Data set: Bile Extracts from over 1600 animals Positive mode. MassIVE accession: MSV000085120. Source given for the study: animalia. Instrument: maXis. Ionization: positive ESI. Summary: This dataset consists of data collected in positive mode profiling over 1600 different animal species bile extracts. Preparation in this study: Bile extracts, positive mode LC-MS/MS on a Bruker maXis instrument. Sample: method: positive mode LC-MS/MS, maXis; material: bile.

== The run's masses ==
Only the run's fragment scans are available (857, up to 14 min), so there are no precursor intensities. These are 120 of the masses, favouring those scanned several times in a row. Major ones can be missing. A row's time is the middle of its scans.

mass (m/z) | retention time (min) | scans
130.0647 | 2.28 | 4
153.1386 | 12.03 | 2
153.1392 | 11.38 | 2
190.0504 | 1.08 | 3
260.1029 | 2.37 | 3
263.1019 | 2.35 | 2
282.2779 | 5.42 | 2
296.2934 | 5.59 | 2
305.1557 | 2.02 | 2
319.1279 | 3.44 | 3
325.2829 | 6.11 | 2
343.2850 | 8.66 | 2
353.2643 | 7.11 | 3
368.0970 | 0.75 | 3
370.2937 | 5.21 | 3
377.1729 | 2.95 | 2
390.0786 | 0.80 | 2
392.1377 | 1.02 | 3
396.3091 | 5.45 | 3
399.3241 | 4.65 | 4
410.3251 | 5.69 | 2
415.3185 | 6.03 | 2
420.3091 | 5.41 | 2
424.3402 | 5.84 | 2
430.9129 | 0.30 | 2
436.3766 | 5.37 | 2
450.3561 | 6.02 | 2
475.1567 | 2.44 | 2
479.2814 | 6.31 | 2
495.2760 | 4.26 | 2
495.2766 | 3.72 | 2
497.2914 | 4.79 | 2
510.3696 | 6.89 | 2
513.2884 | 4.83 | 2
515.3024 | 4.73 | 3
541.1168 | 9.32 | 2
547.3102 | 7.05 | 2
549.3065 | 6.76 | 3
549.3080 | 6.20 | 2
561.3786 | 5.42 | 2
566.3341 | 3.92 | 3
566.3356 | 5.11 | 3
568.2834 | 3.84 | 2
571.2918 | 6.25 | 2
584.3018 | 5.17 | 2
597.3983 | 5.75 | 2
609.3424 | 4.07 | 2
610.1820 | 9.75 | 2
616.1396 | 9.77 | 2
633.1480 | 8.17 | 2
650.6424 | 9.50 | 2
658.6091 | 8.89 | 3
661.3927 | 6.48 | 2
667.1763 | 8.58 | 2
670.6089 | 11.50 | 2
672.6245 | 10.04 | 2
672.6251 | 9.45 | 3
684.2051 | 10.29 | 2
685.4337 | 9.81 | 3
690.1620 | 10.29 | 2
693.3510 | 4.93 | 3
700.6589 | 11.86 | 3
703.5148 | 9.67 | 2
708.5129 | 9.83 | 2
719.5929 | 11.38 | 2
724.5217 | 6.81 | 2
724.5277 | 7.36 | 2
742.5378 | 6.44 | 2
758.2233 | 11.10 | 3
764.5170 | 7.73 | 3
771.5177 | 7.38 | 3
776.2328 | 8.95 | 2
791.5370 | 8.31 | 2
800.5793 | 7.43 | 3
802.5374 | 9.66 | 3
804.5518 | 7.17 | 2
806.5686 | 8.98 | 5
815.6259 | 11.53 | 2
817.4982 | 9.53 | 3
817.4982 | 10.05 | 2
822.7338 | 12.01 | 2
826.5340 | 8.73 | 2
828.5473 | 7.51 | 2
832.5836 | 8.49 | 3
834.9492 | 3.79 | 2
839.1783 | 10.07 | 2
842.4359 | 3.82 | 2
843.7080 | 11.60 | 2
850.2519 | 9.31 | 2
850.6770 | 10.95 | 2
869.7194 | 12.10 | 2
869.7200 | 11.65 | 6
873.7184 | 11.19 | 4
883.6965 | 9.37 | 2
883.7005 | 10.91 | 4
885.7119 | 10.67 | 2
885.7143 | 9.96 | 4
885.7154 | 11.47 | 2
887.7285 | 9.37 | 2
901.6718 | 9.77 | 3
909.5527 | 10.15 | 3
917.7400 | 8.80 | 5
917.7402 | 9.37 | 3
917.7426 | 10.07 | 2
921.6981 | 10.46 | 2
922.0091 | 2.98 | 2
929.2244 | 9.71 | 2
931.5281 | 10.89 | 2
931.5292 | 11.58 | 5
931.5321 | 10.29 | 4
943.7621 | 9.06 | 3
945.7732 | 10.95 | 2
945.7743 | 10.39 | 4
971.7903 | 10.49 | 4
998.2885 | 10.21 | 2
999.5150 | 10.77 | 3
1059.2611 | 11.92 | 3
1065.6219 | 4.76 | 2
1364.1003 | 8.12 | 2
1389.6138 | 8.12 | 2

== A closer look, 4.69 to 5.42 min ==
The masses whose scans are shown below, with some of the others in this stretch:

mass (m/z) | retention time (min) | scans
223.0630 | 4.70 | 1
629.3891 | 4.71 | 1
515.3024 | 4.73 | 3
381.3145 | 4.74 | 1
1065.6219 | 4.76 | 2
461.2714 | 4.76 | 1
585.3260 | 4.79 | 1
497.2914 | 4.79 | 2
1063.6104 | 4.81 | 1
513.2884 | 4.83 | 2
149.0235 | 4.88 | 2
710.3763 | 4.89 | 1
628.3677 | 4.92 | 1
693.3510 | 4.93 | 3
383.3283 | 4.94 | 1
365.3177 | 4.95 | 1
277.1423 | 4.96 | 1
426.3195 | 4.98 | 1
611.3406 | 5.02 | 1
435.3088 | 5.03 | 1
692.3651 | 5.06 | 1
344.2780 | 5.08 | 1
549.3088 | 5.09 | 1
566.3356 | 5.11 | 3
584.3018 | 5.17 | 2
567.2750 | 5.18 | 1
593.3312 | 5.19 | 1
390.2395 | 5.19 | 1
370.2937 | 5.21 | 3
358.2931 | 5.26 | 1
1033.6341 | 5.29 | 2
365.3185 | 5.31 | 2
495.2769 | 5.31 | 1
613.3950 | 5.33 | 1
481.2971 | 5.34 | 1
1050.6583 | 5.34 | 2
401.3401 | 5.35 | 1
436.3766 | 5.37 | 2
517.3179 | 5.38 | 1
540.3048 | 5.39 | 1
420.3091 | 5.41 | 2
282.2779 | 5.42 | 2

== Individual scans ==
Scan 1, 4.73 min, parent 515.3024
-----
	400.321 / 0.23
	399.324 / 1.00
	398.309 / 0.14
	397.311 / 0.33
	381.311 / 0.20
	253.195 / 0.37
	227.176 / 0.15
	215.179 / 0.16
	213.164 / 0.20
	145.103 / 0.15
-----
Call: Composition C27H47O7S+; not identified further. Class: Steroids and steroid derivatives.
Peak formulas, by exact mass: 397.311 = C24H45O2S+; 253.195 = C19H25+; 215.179 = C16H23+; 213.164 = C16H21+

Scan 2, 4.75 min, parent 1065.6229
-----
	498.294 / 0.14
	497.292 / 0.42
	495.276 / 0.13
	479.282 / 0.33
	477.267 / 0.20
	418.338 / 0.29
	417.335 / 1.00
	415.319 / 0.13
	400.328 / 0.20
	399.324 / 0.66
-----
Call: Composition C54H97O16S2+; not identified further. Class: Steroids and steroid derivatives.
Peak formulas, by exact mass: 417.335 = C27H45O3+; 399.324 = C27H43O2+
Structure candidates for C27H48O8S [2M+H]+, most likely first: 24% 5b-Cyprinol sulfate, CC(CCCC(CO)COS(=O)(=O)O)C1CCC2C3C(O)CC4CC(O)CCC4(C)C3CC(O)C12C; 7% CC(CCCC(CO)COS(=O)(=O)O)C1CCC2C3C(O)CC4CC(O)CCC4(C)C3C(O)CC12C; 3% CC(CCCC(C)(O)COS(=O)(=O)O)C1CCC2C3C(O)CC4CC(O)CCC4(C)C3CC(O)C12C; 66% something else

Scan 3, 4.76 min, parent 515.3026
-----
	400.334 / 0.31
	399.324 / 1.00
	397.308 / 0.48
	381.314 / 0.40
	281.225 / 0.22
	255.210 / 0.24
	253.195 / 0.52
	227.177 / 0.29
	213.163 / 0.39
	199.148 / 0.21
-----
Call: Composition C27H47O7S+; not identified further. Class: Steroids and steroid derivatives.
Peak formulas, by exact mass: 281.225 = C21H29+; 255.210 = C19H27+; 253.195 = C19H25+; 227.177 = C17H23+; 213.163 = C16H21+; 199.148 = C15H19+

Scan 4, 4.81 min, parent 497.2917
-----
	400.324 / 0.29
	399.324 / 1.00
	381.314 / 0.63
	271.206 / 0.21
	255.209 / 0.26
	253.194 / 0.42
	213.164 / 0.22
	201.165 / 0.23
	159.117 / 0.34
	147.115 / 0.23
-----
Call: Composition C27H45O6S+; not identified further. Class: Steroids and steroid derivatives.
Peak formulas, by exact mass: 399.324 = C27H43O2+ (loss of H2O4S); 381.314 = C24H45OS+; 255.209 = C19H27+; 253.194 = C19H25+; 213.164 = C16H21+; 159.117 = C12H15+; 147.115 = C11H15+

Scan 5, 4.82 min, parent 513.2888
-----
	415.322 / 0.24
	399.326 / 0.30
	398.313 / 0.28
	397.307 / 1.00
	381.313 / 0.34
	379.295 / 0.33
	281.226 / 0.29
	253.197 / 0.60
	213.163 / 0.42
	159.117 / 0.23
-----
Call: Best ion formula, uncertain: C27H45O7S+. Class: Steroids and steroid derivatives.
Peak formulas, by exact mass: 415.322 = C27H43O3+ (loss of H2O4S); 281.226 = C21H29+; 213.163 = C16H21+; 159.117 = C12H15+

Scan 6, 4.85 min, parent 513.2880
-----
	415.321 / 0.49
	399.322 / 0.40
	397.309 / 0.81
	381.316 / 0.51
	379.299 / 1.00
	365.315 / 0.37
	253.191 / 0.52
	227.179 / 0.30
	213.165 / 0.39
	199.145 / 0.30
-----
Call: Composition C27H45O7S+; not identified further. Class: Steroids and steroid derivatives.
Peak formulas, by exact mass: 415.321 = C27H43O3+ (loss of H2O4S); 397.309 = C24H45O2S+; 381.316 = C24H45OS+; 379.299 = C24H43OS+; 227.179 = C17H23+

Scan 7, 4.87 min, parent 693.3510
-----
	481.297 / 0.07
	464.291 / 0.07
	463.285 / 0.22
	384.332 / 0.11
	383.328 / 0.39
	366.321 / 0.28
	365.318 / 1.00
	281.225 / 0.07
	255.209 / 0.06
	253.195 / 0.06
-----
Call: C33H57O13S+; most likely C33H56O13S as [M+H]+. No structure assigned. Class: Steroids and steroid derivatives.
Peak formulas, by exact mass: 383.328 = C27H43O+; 365.318 = C27H41+; 281.225 = C21H29+; 255.209 = C19H27+; 253.195 = C19H25+
Structure candidates for C33H56O13S [M+H]+, most likely first: 7% CC(C)C(CCC(C)C1CCC2C3C(O)CC4CC(OC5OC(C(=O)O)C(O)C(O)C5O)CCC4(C)C3CC(O)C12C)OS(=O)(=O)O (in silico); 6% CC(C)CCCC(C)(O)C1C(O)CC2C3CC(OS(=O)(=O)O)C4CC(OC5OC(C(=O)O)C(O)C(O)C5O)CCC4(C)C3CCC21C; 87% something else

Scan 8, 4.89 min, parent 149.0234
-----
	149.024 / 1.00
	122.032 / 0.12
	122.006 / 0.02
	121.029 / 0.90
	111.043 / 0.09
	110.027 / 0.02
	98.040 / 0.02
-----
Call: Composition C8H5O3+; not identified further.
Peak formulas, by exact mass: 149.024 = precursor; 121.029 = C7H5O2+ (loss of CO)

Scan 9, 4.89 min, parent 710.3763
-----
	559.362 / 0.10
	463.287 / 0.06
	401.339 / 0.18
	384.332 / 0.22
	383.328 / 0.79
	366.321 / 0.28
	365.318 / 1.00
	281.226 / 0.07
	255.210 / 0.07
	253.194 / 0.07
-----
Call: Appears at about the same time as scan 7, and the two masses fit one molecule, C33H56O13S, as [M+H]+ there and [M+NH4]+ here. So this ion is probably C33H60NO13S+.
Peak formulas, by exact mass: 559.362 = C30H55O7S+; 463.287 = C23H43O9+; 401.339 = C27H45O2+; 383.328 = C27H43O+; 365.318 = C27H41+; 281.226 = C21H29+; 255.210 = C19H27+; 253.194 = C19H25+

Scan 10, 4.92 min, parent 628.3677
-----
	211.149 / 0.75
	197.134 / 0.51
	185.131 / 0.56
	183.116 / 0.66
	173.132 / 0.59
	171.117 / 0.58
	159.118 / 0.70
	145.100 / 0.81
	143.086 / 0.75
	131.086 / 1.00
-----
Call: Best ion formula, uncertain: C32H54NO11+. Another ion of the same compound would help confirm this.
Peak formulas, by exact mass: 211.149 = C16H19+; 185.131 = C14H17+; 183.116 = C14H15+; 173.132 = C13H17+; 171.117 = C13H15+; 159.118 = C12H15+; 145.100 = C11H13+; 143.086 = C11H11+; 131.086 = C10H11+

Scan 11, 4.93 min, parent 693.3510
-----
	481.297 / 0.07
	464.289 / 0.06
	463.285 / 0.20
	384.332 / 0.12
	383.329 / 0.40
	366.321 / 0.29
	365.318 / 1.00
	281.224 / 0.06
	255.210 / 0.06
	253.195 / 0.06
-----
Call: C33H57O13S+; most likely C33H56O13S as [M+H]+. No structure assigned. Class: Steroids and steroid derivatives.
Peak formulas, by exact mass: 383.329 = C27H43O+; 365.318 = C27H41+; 281.224 = C21H29+; 255.210 = C19H27+; 253.195 = C19H25+
Structure candidates for C33H56O13S [M+H]+, most likely first: 7% CC(C)C(CCC(C)C1CCC2C3C(O)CC4CC(OC5OC(C(=O)O)C(O)C(O)C5O)CCC4(C)C3CC(O)C12C)OS(=O)(=O)O (in silico); 6% CC(C)CCCC(C)(O)C1C(O)CC2C3CC(OS(=O)(=O)O)C4CC(OC5OC(C(=O)O)C(O)C(O)C5O)CCC4(C)C3CCC21C; 87% something else

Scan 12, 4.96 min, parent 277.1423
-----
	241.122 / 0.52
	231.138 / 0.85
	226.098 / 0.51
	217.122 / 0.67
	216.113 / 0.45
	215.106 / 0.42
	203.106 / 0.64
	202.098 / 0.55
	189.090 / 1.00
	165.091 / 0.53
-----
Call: Composition C16H21O4+; not identified further.
Peak formulas, by exact mass: 241.122 = C16H17O2+ (loss of 2 H2O); 231.138 = C15H19O2+ (loss of CH2O2); 217.122 = C14H17O2+ (loss of C2H4O2); 215.106 = C14H15O2+ (loss of C2H6O2); 203.106 = C13H15O2+ (loss of C3H6O2); 189.090 = C12H13O2+ (loss of C4H8O2); 165.091 = C10H13O2+
Structure candidates for C16H20O4 [M+H]+, most likely first: 15% CC(=CCC1=C(C)C(=O)C(C)=C(C)C1=O)CCC(=O)O; 9% CC1=C(C)C(=O)C(CCC2(C)CCC(=O)O2)=C(C)C1=O; 4% C=CCC1=C(C)C(=O)C(C(C)(C)CC(=O)O)=C(C)C1=O; 72% something else

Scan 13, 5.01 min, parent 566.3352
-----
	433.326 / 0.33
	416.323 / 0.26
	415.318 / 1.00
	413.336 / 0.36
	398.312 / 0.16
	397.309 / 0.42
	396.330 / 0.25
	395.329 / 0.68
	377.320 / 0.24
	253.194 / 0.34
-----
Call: Composition C27H52NO9S+; not identified further. Another ion of the same compound would help confirm this.

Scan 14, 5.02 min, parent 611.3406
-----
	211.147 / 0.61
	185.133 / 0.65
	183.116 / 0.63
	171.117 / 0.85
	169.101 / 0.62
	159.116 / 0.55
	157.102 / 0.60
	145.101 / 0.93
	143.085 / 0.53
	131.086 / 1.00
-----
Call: Best ion formula, uncertain: C32H51O11+. Another ion of the same compound would help confirm this.
Peak formulas, by exact mass: 211.147 = C16H19+; 185.133 = C14H17+; 183.116 = C14H15+; 171.117 = C13H15+; 169.101 = C13H13+; 159.116 = C12H15+; 157.102 = C12H13+; 145.101 = C11H13+; 143.085 = C11H11+; 131.086 = C10H11+

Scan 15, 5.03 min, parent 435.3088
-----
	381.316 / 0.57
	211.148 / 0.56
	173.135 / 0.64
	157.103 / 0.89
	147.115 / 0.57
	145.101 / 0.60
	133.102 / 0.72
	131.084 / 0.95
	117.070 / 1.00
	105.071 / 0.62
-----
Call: Best ion formula, uncertain: C26H43O5+. Some main peaks are unassigned, so the spectrum may be mixed.

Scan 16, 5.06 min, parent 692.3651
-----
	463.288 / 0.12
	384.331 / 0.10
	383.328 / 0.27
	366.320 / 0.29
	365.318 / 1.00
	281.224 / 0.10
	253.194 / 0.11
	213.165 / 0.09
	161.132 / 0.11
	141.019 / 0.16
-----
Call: Best ion formula, uncertain: C33H58NO12S+. Class: Steroids and steroid derivatives.
Peak formulas, by exact mass: 383.328 = C27H43O+; 365.318 = C27H41+; 281.224 = C21H29+; 253.194 = C19H25+; 161.132 = C12H17+; 141.019 = C6H5O4+

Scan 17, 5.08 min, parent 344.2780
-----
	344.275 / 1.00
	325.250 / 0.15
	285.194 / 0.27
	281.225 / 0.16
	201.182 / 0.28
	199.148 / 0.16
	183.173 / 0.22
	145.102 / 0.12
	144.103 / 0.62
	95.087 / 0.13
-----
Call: By mass alone: 144.103 C7H14NO2+, 95.087 C7H11+. No formula scored well. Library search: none.

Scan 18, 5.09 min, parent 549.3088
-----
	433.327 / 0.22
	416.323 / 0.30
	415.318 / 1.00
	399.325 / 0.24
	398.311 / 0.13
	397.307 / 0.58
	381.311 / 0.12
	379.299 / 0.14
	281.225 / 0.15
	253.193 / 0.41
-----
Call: Composition C27H49O9S+; not identified further. This scan alone may not settle the call. Some main peaks are unassigned, so the spectrum may be mixed.

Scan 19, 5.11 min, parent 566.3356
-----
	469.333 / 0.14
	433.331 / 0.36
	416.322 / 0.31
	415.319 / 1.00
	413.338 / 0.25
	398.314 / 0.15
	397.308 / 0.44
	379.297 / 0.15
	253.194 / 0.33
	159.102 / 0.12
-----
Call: [M+NH4]+ of C27H48O9S; a weak lead is 5beta-scymnol sulfate, CC(CCC(O)C(CO)COS(=O)(=O)O)C1CCC2C3C(O)CC4CC(O)CCC4(C)C3CC(O)C12C or something close to it. Class: Steroids and steroid derivatives.
Peak formulas, by exact mass: 469.333 = C23H49O9+ (loss of C4H3NS); 433.331 = C24H49O4S+; 415.319 = C24H47O3S+; 253.194 = C19H25+; 159.102 = C8H15O3+
Structure candidates for C27H48O9S [M+NH4]+, most likely first: 18% 5beta-scymnol sulfate, CC(CCC(O)C(CO)COS(=O)(=O)O)C1CCC2C3C(O)CC4CC(O)CCC4(C)C3CC(O)C12C; 82% something else

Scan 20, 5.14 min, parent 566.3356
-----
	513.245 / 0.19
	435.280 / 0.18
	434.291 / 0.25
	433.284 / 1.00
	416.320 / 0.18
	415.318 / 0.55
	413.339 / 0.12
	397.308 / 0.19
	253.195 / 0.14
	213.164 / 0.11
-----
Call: Composition C27H52NO9S+; not identified further. Another ion of the same compound would help confirm this.
Peak formulas, by exact mass: 434.291 = C22H44NO5S+; 253.195 = C19H25+; 213.164 = C16H21+

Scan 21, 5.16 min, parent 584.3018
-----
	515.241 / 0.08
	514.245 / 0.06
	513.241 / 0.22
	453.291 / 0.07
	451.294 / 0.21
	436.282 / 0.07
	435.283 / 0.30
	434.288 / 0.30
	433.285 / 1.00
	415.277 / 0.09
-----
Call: Best ion formula, uncertain: C26H53KNNaO7P+. Another ion of the same compound would help confirm this.
Peak formulas, by exact mass: 453.291 = C24H47KO3P+

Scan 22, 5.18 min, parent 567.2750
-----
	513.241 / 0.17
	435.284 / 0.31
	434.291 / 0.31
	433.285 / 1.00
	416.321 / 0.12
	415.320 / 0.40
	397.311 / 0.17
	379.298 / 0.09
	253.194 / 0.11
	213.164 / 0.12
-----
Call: Best ion formula, uncertain: C27H48ClO8S+.

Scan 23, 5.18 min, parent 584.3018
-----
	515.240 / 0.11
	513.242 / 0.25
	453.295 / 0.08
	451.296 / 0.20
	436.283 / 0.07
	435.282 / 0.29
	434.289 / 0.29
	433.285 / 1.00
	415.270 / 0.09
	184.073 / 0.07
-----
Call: Best ion formula, uncertain: C26H53KNNaO7P+. Another ion of the same compound would help confirm this.

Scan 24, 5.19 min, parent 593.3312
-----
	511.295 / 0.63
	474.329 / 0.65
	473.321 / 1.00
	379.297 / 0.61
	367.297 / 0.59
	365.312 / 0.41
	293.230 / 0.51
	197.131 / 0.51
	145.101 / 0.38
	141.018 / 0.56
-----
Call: Best ion formula, uncertain: C30H50NaO10+. Another ion of the same compound would help confirm this.
Peak formulas, by exact mass: 293.230 = C15H33O5+; 145.101 = C11H13+; 141.018 = C6H5O4+

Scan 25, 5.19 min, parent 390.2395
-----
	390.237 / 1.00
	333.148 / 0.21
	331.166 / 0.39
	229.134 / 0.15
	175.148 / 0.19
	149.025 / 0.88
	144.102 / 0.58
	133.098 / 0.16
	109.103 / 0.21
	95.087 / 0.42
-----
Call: Neutral losses: C3H9N to 331.166. No formula scored well. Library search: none.

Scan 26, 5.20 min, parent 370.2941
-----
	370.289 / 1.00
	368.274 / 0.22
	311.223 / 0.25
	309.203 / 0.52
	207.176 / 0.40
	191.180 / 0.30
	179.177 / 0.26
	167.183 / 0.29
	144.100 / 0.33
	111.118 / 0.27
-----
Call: Neutral losses: C3H9N to 311.223. By mass alone: 111.118 C8H15+. No formula scored well. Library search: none.

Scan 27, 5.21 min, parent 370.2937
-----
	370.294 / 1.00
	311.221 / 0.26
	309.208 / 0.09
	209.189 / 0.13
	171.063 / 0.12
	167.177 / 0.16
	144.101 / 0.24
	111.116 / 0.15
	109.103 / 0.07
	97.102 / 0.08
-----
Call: Composition C21H40NO4+; not identified further. Class: Fatty Acyls.
Peak formulas, by exact mass: 370.294 = precursor; 311.221 = C18H31O4+ (loss of C3H9N); 209.189 = C14H25O+; 167.177 = C12H23+; 144.101 = C7H14NO2+; 111.116 = C8H15+; 97.102 = C7H13+

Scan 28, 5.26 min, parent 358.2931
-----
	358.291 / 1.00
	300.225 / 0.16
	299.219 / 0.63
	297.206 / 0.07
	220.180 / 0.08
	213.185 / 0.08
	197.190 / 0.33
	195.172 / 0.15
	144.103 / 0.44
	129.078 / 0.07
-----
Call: Best ion formula, uncertain: C20H40NO4+.
Peak formulas, by exact mass: 358.291 = precursor; 299.219 = C17H31O4+ (loss of C3H9N); 213.185 = C13H25O2+; 197.190 = C13H25O+; 195.172 = C13H23O+; 144.103 = C7H14NO2+

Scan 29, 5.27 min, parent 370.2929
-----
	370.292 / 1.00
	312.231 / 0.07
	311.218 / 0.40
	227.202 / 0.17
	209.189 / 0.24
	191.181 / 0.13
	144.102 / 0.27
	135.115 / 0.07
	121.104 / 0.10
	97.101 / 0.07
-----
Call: Composition C21H40NO4+; not identified further. Class: Fatty Acyls.
Peak formulas, by exact mass: 370.292 = precursor; 227.202 = C14H27O2+; 209.189 = C14H25O+; 191.181 = C14H23+; 144.102 = C7H14NO2+; 135.115 = C10H15+; 97.101 = C7H13+

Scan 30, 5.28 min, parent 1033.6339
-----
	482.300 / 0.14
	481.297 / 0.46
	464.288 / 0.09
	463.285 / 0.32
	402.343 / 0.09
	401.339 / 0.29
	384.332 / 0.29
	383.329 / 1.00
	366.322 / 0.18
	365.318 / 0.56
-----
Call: Best ion formula, uncertain: C54H97O14S2+.
Peak formulas, by exact mass: 401.339 = C27H45O2+; 383.329 = C27H43O+; 365.318 = C27H41+

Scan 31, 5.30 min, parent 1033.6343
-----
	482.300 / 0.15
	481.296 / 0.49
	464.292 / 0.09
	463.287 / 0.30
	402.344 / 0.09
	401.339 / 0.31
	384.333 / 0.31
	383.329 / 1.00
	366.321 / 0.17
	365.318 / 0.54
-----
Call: Best ion formula, uncertain: C54H97O14S2+.
Peak formulas, by exact mass: 401.339 = C27H45O2+; 383.329 = C27H43O+; 365.318 = C27H41+

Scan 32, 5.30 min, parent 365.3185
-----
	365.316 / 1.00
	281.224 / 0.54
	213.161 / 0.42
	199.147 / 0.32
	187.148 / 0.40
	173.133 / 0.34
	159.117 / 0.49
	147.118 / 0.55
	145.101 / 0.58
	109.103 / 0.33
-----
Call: Best ion formula, uncertain: C27H41+.
Peak formulas, by exact mass: 365.316 = precursor; 281.224 = C21H29+ (loss of C6H12); 213.161 = C16H21+; 199.147 = C15H19+; 187.148 = C14H19+; 173.133 = C13H17+; 159.117 = C12H15+; 147.118 = C11H15+; 145.101 = C11H13+; 109.103 = C8H13+

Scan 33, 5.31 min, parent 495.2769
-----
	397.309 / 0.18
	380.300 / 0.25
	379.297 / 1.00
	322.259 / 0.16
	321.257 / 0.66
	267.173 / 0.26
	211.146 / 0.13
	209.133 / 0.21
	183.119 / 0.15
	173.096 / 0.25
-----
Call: C27H43O6S+; most likely C27H46O8S as [M+H-2H2O]+. No structure assigned. Class: Steroids and steroid derivatives. This scan alone may not settle the call.
Peak formulas, by exact mass: 397.309 = C27H41O2+ (loss of H2O4S); 321.257 = C24H33+; 267.173 = C19H23O+; 211.146 = C16H19+; 209.133 = C16H17+; 183.119 = C11H19S+; 173.096 = C12H13O+

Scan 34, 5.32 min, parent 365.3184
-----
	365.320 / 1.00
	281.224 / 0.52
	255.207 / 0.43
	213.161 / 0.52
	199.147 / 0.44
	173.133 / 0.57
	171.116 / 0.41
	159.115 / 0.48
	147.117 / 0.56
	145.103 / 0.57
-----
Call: Best ion formula, uncertain: C27H41+. May be an in-source fragment.
Peak formulas, by exact mass: 365.320 = precursor; 281.224 = C21H29+ (loss of C6H12); 199.147 = C15H19+; 173.133 = C13H17+; 171.116 = C13H15+; 147.117 = C11H15+

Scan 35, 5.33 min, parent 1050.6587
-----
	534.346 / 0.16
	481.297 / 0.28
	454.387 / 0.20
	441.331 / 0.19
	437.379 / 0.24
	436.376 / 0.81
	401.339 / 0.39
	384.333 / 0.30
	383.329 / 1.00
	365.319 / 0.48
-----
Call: C54H100NO14S2+; most likely C27H48O7S as [2M+NH4]+. No structure assigned. Class: Steroids and steroid derivatives. Another ion of the same compound would help confirm this.
Peak formulas, by exact mass: 454.387 = C27H52NO4+; 441.331 = C29H45O3+; 436.376 = C27H50NO3+; 401.339 = C27H45O2+; 383.329 = C27H43O+; 365.319 = C27H41+

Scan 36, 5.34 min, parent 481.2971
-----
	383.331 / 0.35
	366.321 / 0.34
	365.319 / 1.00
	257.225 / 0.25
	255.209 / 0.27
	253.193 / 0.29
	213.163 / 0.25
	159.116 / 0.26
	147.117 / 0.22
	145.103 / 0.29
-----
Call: Comes out with scan 35, and together they fit one molecule, C27H48O7S, as [2M+NH4]+ there and [M+H-2H2O]+ here. That would make the ion C27H45O5S+.
Peak formulas, by exact mass: 383.331 = C27H43O+ (loss of H2O4S); 257.225 = C19H29+; 255.209 = C19H27+; 253.193 = C19H25+; 213.163 = C16H21+; 159.116 = C12H15+; 147.117 = C11H15+; 145.103 = C8H17S+

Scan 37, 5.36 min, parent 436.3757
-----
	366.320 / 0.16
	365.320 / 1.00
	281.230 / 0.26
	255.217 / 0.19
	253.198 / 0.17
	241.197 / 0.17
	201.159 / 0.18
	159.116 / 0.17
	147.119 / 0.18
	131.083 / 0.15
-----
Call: Best ion formula, uncertain: C27H50NO3+.

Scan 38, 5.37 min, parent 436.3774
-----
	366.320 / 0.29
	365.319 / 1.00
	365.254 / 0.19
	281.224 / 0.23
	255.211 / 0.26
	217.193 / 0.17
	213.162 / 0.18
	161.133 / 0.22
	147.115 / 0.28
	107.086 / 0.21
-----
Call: Best ion formula, uncertain: C27H50NO3+. Class: Steroids and steroid derivatives.
Peak formulas, by exact mass: 365.319 = C27H41+; 217.193 = C16H25+; 213.162 = C16H21+; 161.133 = C12H17+; 147.115 = C11H15+; 107.086 = C8H11+
Structure candidates for C27H46O3 [M+NH4]+, most likely first: 10% CC(C)=CCCC(C)C1CCC2C3C(O)CC4CC(O)CCC4(C)C3CC(O)C12C; 5% 7alpha,12alpha-dihydroxy-5beta-cholestan-3-one, CC(C)CCCC(C)C1CCC2C3C(O)CC4CC(=O)CCC4(C)C3CC(O)C12C; 85% something else

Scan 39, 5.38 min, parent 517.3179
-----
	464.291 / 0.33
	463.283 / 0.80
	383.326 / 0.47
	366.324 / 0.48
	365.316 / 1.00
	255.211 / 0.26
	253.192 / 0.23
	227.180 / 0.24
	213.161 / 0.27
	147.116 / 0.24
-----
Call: Appears at about the same time as scan 35, and the two masses fit one molecule, C27H48O7S, as [2M+NH4]+ there and [M+H]+ here. That would make the ion C27H49O7S+.
Peak formulas, by exact mass: 463.283 = C27H43O4S+ (loss of 3 H2O); 227.180 = C17H23+; 147.116 = C11H15+
Structure candidates for C27H48O7S [M+H]+, most likely first: 13% CC(CCCC(C)C1CCC2C3C(O)CC4CC(O)CCC4(C)C3CC(O)C12C)COS(=O)(=O)O (in silico); 87% something else

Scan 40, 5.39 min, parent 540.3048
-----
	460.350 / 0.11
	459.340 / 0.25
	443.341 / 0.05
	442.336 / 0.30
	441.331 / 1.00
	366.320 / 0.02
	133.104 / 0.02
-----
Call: C27H48NaO7S+; most likely C27H48O7S as [M+Na]+. No structure assigned. Class: Steroids and steroid derivatives. What was isolated is the M+1 isotope of that ion.

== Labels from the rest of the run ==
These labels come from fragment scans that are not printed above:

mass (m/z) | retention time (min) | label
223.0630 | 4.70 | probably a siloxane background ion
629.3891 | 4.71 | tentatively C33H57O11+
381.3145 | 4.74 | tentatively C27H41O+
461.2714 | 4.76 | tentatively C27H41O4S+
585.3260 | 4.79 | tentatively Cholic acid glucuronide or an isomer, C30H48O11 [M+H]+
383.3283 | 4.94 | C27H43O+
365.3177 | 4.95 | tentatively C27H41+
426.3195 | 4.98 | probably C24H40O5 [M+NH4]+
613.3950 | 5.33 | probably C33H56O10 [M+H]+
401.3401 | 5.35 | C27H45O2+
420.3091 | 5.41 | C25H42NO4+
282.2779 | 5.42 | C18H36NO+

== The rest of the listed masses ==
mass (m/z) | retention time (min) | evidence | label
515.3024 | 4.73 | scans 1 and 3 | C27H47O7S+
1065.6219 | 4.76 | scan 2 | C54H97O16S2+
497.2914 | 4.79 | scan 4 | C27H45O6S+
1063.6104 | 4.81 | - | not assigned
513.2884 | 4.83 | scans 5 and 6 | tentatively C27H45O7S+
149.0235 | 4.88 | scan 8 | C8H5O3+
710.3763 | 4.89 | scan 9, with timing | probably [M+NH4]+ of the molecule that gives 693.3510 (C33H56O13S)
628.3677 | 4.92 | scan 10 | tentatively C32H54NO11+
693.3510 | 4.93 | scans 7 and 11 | probably C33H56O13S [M+H]+
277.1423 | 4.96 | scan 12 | C16H21O4+
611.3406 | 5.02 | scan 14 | tentatively C32H51O11+
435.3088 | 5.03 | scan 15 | tentatively C26H43O5+ (the spectrum may be mixed)
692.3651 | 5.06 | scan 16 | tentatively C33H58NO12S+
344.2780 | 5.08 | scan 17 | not assigned
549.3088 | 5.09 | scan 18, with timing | probably [M+H]+ of the molecule that gives 566.3356 (tentatively 5beta-scymnol sulfate or an isomer)
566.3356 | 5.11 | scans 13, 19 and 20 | tentatively 5beta-scymnol sulfate or an isomer, C27H48O9S [M+NH4]+
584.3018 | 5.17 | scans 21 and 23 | tentatively C26H53KNNaO7P+
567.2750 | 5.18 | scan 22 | tentatively C27H48ClO8S+
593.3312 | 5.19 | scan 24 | tentatively C30H50NaO10+
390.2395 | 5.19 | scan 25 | not assigned
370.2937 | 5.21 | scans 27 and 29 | C21H40NO4+
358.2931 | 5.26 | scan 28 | tentatively C20H40NO4+
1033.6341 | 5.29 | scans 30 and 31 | tentatively C54H97O14S2+
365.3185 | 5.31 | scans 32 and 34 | tentatively C27H41+
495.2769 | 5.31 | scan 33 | probably C27H46O8S [M+H-2H2O]+
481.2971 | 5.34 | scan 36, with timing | probably [M+H-2H2O]+ of the molecule that gives 517.3179 (C27H48O7S)
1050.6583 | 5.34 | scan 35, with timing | probably [2M+NH4]+ of the molecule that gives 517.3179 (C27H48O7S)
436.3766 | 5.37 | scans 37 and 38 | tentatively C27H50NO3+
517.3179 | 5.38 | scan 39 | probably C27H48O7S [M+H]+
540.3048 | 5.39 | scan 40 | perhaps an isotope peak of C27H48NaO7S+

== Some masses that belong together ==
- At 4.93 min, 2 masses probably come from one molecule, C33H56O13S: 693.3510 [M+H]+ and 710.3763 [M+NH4]+.
- At 5.11 min, 2 masses probably come from one molecule, tentatively 5beta-scymnol sulfate or an isomer (C27H48O9S): 566.3356 [M+NH4]+ and 549.3088 [M+H]+.
- At 5.38 min, 3 masses probably come from one molecule, C27H48O7S: 517.3179 [M+H]+, 481.2971 [M+H-2H2O]+ and 1050.6583 [2M+NH4]+.